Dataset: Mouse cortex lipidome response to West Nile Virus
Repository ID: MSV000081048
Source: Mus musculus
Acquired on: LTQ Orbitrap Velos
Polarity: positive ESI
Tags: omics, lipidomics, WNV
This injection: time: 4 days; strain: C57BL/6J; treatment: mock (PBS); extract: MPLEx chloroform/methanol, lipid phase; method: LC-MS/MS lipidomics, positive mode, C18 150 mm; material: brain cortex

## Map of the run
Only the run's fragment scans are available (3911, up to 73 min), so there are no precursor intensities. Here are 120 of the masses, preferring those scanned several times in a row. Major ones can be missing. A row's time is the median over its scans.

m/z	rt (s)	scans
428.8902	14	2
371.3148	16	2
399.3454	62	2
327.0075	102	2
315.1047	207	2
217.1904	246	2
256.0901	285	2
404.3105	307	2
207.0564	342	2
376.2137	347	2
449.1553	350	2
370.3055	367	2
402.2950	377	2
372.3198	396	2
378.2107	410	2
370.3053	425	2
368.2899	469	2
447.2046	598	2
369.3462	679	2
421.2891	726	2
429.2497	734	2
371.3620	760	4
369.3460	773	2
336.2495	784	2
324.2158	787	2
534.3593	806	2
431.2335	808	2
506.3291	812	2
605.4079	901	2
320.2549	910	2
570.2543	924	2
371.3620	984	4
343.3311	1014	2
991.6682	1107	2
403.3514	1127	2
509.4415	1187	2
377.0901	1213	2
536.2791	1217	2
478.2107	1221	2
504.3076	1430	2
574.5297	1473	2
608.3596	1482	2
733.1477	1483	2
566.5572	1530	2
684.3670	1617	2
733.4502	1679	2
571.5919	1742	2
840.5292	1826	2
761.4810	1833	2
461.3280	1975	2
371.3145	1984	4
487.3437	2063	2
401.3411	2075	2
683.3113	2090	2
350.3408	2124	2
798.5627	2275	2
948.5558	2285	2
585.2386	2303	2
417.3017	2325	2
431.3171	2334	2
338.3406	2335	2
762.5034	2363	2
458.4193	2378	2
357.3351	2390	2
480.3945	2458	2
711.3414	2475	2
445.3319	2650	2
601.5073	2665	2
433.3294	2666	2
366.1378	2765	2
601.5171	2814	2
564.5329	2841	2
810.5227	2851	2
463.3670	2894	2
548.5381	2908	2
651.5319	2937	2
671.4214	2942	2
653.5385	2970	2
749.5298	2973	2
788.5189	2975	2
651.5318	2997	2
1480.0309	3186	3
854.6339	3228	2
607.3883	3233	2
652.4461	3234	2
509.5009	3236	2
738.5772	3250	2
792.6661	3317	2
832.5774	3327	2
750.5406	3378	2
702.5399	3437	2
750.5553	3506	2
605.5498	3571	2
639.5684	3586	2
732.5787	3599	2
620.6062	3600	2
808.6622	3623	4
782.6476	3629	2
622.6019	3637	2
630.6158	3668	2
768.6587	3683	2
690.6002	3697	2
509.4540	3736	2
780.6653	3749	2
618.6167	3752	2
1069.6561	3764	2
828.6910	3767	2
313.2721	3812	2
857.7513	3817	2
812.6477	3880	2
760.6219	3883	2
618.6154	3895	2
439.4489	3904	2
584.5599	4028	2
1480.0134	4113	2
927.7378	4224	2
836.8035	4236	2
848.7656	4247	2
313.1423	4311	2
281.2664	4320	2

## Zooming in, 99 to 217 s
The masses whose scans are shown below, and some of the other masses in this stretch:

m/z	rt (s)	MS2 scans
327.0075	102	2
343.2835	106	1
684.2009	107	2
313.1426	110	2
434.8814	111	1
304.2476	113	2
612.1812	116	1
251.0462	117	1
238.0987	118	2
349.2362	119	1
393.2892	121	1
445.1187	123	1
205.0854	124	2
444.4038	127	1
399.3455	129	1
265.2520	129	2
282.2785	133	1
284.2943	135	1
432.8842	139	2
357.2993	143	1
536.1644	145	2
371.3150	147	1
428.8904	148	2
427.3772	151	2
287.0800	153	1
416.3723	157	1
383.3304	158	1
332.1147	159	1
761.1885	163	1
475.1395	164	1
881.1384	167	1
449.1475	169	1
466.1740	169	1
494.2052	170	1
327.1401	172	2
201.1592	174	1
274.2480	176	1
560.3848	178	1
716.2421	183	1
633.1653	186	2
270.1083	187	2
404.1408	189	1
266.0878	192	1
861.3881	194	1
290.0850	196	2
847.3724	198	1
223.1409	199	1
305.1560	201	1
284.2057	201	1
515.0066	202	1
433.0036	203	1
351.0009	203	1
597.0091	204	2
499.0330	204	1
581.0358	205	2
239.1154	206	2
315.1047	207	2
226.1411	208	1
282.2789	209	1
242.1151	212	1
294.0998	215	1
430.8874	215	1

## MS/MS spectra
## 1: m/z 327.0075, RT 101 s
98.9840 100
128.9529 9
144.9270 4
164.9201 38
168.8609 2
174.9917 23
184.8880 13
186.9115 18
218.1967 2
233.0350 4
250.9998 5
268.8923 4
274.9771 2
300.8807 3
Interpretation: Best ion formula, uncertain: C9H19Cl3O4P+. Confidence 0.57.
Structure candidates for C9H18Cl3O4P [M+H]+, most likely first:
  Tris(1-chloro-2-propyl)phosphate, CC(CCl)OP(=O)(OC(C)CCl)OC(C)CCl (20%)
  not listed (80%)

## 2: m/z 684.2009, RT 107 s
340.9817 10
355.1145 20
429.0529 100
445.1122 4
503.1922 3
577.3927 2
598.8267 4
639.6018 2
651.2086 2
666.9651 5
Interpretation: Reads as siloxane background ion. A better scan would help confirm this. Confidence 0.93.

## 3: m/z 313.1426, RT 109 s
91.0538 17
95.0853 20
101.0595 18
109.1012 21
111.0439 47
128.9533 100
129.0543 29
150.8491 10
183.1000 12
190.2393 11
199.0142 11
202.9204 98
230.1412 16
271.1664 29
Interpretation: Best ion formula, uncertain: C19H21O4+. This spectrum alone may not be enough to confirm it.

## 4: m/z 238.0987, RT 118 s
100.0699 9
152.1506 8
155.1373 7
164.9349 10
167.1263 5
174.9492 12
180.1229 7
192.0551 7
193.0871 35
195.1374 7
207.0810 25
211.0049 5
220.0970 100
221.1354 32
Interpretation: The ion is C13H17ClNO+. A better scan would help confirm this. Much of the strong signal is not assigned to this ion.

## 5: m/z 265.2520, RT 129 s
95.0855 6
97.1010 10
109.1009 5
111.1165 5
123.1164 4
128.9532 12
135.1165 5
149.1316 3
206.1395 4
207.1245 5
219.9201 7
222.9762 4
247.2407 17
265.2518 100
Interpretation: The ion is C18H33O+. Confidence 0.99.
Assigned peaks:
  m/z 95.0855 C7H11+
  m/z 97.1010 C7H13+
  m/z 109.1009 C8H13+
  m/z 111.1165 C8H15+
  m/z 123.1164 C9H15+
  m/z 135.1165 C10H15+
  m/z 149.1316 C11H17+
  m/z 247.2407 C18H31+
  m/z 265.2518 C18H33O+ precursor

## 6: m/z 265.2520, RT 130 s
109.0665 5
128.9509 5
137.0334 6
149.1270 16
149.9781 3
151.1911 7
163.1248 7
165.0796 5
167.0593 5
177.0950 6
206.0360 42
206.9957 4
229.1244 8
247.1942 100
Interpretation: The ion is C18H33O+. A better scan would help confirm this. Much of the strong signal is not assigned to this ion.

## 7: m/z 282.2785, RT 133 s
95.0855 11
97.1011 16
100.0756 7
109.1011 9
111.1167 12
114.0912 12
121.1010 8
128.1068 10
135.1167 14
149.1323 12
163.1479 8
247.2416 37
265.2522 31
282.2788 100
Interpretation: A weak lead: FA 18:1 amide, C18H35NO, [M+H]+. Confidence 0.53.
Assigned peaks:
  m/z 95.0855 C7H11+
  m/z 97.1011 C7H13+
  m/z 100.0756 C5H10NO+
  m/z 109.1011 C8H13+
  m/z 111.1167 C8H15+
  m/z 114.0912 C6H12NO+
  m/z 121.1010 C9H13+
  m/z 128.1068 C7H14NO+
  m/z 135.1167 C10H15+
  m/z 149.1323 C11H17+
  m/z 247.2416 C18H31+
  m/z 265.2522 C18H33O+
  m/z 282.2788 C18H36NO+ precursor

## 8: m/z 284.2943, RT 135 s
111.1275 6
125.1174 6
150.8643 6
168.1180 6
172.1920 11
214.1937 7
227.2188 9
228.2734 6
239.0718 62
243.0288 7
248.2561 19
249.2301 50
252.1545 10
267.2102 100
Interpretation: Best ion formula, uncertain: C18H38NO+.

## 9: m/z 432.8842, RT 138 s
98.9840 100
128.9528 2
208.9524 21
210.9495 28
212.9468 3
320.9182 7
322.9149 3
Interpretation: Reads as inorganic or metal-containing ion. Confidence 0.80.

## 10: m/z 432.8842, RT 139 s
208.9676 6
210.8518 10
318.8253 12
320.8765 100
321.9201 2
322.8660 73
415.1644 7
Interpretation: Reads as inorganic or metal-containing ion. A better scan would help confirm this. Confidence 0.78.

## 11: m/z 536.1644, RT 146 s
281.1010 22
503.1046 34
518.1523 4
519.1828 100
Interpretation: Reads as siloxane background ion. A better scan would help confirm this. Confidence 0.93.

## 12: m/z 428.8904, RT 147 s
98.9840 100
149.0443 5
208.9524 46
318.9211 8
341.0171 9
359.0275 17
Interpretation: [M+H]+ of C9H15Cl6O4P; probably Tris(1,3-dichloro-2-propyl) phosphate, O=P(OC(CCl)CCl)(OC(CCl)CCl)OC(CCl)CCl or a near isomer. Confidence 0.77.
Structure candidates for C9H15Cl6O4P [M+H]+, most likely first:
  Tris(1,3-dichloro-2-propyl) phosphate, O=P(OC(CCl)CCl)(OC(CCl)CCl)OC(CCl)CCl (40%)
  not listed (60%)
Assigned peaks:
  m/z 208.9524 C3H8Cl2O4P+

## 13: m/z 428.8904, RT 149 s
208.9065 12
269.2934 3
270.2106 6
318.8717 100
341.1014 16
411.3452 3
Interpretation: The ion is C9H16Cl6O4P+. A better scan would help confirm this. Much of the strong signal is not assigned to this ion.

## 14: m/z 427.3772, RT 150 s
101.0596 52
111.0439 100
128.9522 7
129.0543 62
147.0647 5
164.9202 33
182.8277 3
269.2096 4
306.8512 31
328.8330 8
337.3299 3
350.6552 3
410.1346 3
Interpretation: Likely formula C26H50O4 ([M+H]+, ion C26H51O4+). Confidence 0.96.
Structure candidates for C26H50O4 [M+H]+, most likely first:
  bis(8-methylnonyl) hexanedioate, CC(C)CCCCCCCOC(=O)CCCCC(=O)OCCCCCCCC(C)C (21%)
  didecyl hexanedioate, CCCCCCCCCCOC(=O)CCCCC(=O)OCCCCCCCCCC (8%)
  bis(5-methyl-2-propan-2-ylhexyl) hexanedioate, CC(C)CCC(COC(=O)CCCCC(=O)OCC(CCC(C)C)C(C)C)C(C)C (3%)
  not listed (68%)
Assigned peaks:
  m/z 101.0596 C5H9O2+
  m/z 111.0439 C6H7O2+
  m/z 129.0543 C6H9O3+
  m/z 147.0647 C6H11O4+

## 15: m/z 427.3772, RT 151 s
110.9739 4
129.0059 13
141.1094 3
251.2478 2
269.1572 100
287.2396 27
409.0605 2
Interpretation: The ion is C26H51O4+. A better scan would help confirm this. Much of the strong signal is not assigned to this ion.

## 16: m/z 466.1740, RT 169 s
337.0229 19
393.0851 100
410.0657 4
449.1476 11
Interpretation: Precursor loses NH3 to 449.1476. Tentative formulas, best first: C28H24N3O4+, score 0.67. Under C28H24N3O4+: peaks explained: 449.1476 C28H21N2O4+, 393.0851 C24H13N2O4+. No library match.

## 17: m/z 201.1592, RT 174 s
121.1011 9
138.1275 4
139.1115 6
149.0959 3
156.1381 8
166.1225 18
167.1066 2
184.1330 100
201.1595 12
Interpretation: Tentatively decanediamide, NC(=O)CCCCCCCCC(N)=O or a related isomer (C10H20N2O2, [M+H]+). Confidence 0.50.
Structure candidates for C10H20N2O2 [M+H]+, most likely first:
  decanediamide, NC(=O)CCCCCCCCC(N)=O (37%)
  2-methylnonanediamide, CC(CCCCCCC(N)=O)C(N)=O (3%)
  not listed (60%)
Assigned peaks:
  m/z 121.1011 C9H13+
  m/z 139.1115 C9H15O+
  m/z 156.1381 C9H18NO+
  m/z 166.1225 C10H16NO+
  m/z 184.1330 C10H18NO2+
  m/z 201.1595 C10H21N2O2+ precursor

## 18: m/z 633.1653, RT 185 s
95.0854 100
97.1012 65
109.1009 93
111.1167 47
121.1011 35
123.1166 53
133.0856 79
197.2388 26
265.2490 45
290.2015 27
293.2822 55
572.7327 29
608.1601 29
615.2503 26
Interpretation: Small ions: 123.1166 C9H15+, 121.1011 C9H13+, 111.1167 C8H15+, 109.1009 C8H13+, 97.1012 C7H13+, 95.0854 C7H11+. Tentative formulas, best first: C21H40NaO16P2+, score 0.09. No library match.

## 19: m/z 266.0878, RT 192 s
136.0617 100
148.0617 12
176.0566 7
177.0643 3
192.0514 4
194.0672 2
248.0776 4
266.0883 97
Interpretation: Tentatively Adenosine dialdehyde, Nc1ncnc2c1ncn2C(C=O)OC(C=O)CO (C10H11N5O4, [M+H]+). Confidence 0.54.
Structure candidates for C10H11N5O4 [M+H]+, most likely first:
  Adenosine dialdehyde, Nc1ncnc2c1ncn2C(C=O)OC(C=O)CO (54%)
  5'-dehydroadenosine, Nc1ncnc2c1ncn2C1OC(C=O)C(O)C1O (10%)
  not listed (36%)
Assigned peaks:
  m/z 136.0617 C5H6N5+
  m/z 148.0617 C6H6N5+
  m/z 176.0566 C7H6N5O+
  m/z 266.0883 C10H12N5O4+ precursor

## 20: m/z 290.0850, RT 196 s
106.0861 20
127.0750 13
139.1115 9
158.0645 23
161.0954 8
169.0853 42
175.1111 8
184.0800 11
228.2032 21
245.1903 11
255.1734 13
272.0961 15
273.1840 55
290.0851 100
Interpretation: Small ions: 106.0861 C4H12NO2+. No confident formula. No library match.

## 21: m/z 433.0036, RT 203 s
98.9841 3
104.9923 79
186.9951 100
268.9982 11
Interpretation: Likely salt cluster ion: C10H15O10Na6+. Confidence 0.87.

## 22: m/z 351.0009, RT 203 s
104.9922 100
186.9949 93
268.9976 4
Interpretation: Likely salt cluster ion: C8H12O8Na5+. Confidence 0.97.

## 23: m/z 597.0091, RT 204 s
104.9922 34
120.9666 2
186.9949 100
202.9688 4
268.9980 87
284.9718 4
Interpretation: Likely salt cluster ion: C14H21O14Na8+. Confidence 0.94.

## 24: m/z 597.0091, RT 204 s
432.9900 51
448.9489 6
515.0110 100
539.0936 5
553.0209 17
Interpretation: Likely salt cluster ion: C14H21O14Na8+. A better scan would help confirm this. Confidence 0.92.

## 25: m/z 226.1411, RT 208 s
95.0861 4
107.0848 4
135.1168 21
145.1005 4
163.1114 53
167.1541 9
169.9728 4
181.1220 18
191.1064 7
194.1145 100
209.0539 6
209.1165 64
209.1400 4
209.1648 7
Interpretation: Precursor loses CH4O to 194.1145. No confident formula. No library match.

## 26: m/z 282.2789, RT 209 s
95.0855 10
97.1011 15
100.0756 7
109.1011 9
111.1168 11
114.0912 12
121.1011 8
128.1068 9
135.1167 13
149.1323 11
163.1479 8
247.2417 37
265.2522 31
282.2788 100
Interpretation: A weak lead: FA 18:1 amide, C18H35NO, [M+H]+. Confidence 0.53.
Assigned peaks:
  m/z 95.0855 C7H11+
  m/z 97.1011 C7H13+
  m/z 100.0756 C5H10NO+
  m/z 109.1011 C8H13+
  m/z 111.1168 C8H15+
  m/z 114.0912 C6H12NO+
  m/z 121.1011 C9H13+
  m/z 128.1068 C7H14NO+
  m/z 135.1167 C10H15+
  m/z 149.1323 C11H17+
  m/z 247.2417 C18H31+
  m/z 265.2522 C18H33O+
  m/z 282.2788 C18H36NO+ precursor

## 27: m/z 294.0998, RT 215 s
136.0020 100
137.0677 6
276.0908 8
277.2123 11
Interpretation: Tentative formulas, best first: C11H20NO6S+, score 0.79. Top candidate: [M+H]+ of C11H19NO6S. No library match.

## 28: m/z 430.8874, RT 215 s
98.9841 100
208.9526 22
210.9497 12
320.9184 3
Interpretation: Reads as inorganic or metal-containing ion. Confidence 0.80.

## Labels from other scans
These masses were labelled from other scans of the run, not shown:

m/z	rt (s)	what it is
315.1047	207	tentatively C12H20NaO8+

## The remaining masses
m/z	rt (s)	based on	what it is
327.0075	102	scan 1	tentatively C9H19Cl3O4P+
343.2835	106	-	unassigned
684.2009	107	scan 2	probably a siloxane background ion
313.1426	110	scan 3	tentatively C19H21O4+
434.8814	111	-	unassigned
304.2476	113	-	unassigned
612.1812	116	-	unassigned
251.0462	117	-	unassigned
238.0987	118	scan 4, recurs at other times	probably C13H17ClNO+ (the spectrum may be mixed) (perhaps background, or a peak's tail)
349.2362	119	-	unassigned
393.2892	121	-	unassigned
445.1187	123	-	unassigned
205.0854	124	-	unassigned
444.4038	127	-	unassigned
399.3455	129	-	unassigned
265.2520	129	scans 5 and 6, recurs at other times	C18H33O+ (perhaps background, or a peak's tail)
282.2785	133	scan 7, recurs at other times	tentatively FA 18:1 amide, C18H35NO [M+H]+, usually a lab contaminant (perhaps background, or a peak's tail)
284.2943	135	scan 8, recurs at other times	tentatively C18H38NO+ (perhaps background, or a peak's tail)
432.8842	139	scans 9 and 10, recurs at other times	probably an inorganic or metal-containing ion (perhaps background, or a peak's tail)
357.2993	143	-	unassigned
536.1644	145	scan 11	probably a siloxane background ion
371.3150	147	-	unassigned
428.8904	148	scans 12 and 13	likely Tris(1,3-dichloro-2-propyl) phosphate or an isomer, C9H15Cl6O4P [M+H]+, usually a lab contaminant
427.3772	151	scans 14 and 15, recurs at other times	probably C26H50O4 [M+H]+ (perhaps background, or a peak's tail)
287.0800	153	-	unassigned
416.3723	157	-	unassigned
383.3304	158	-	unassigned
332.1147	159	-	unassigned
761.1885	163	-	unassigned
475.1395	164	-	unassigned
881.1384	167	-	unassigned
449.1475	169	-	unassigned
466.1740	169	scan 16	unassigned
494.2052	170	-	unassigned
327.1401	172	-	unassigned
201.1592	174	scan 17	tentatively decanediamide or an isomer, C10H20N2O2 [M+H]+
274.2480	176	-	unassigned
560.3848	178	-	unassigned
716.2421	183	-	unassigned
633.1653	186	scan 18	unassigned
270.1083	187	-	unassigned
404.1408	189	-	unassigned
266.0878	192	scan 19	tentatively Adenosine dialdehyde, C10H11N5O4 [M+H]+
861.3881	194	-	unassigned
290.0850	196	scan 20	unassigned
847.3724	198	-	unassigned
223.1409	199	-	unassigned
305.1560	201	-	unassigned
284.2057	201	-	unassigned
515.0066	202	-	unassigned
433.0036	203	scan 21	probably a salt cluster ion
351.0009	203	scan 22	probably a salt cluster ion
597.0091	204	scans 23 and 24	probably a salt cluster ion
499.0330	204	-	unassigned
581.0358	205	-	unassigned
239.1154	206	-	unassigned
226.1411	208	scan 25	unassigned
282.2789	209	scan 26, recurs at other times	tentatively FA 18:1 amide, C18H35NO [M+H]+, usually a lab contaminant (perhaps background, or a peak's tail)
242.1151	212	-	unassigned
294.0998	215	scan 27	unassigned
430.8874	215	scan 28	probably an inorganic or metal-containing ion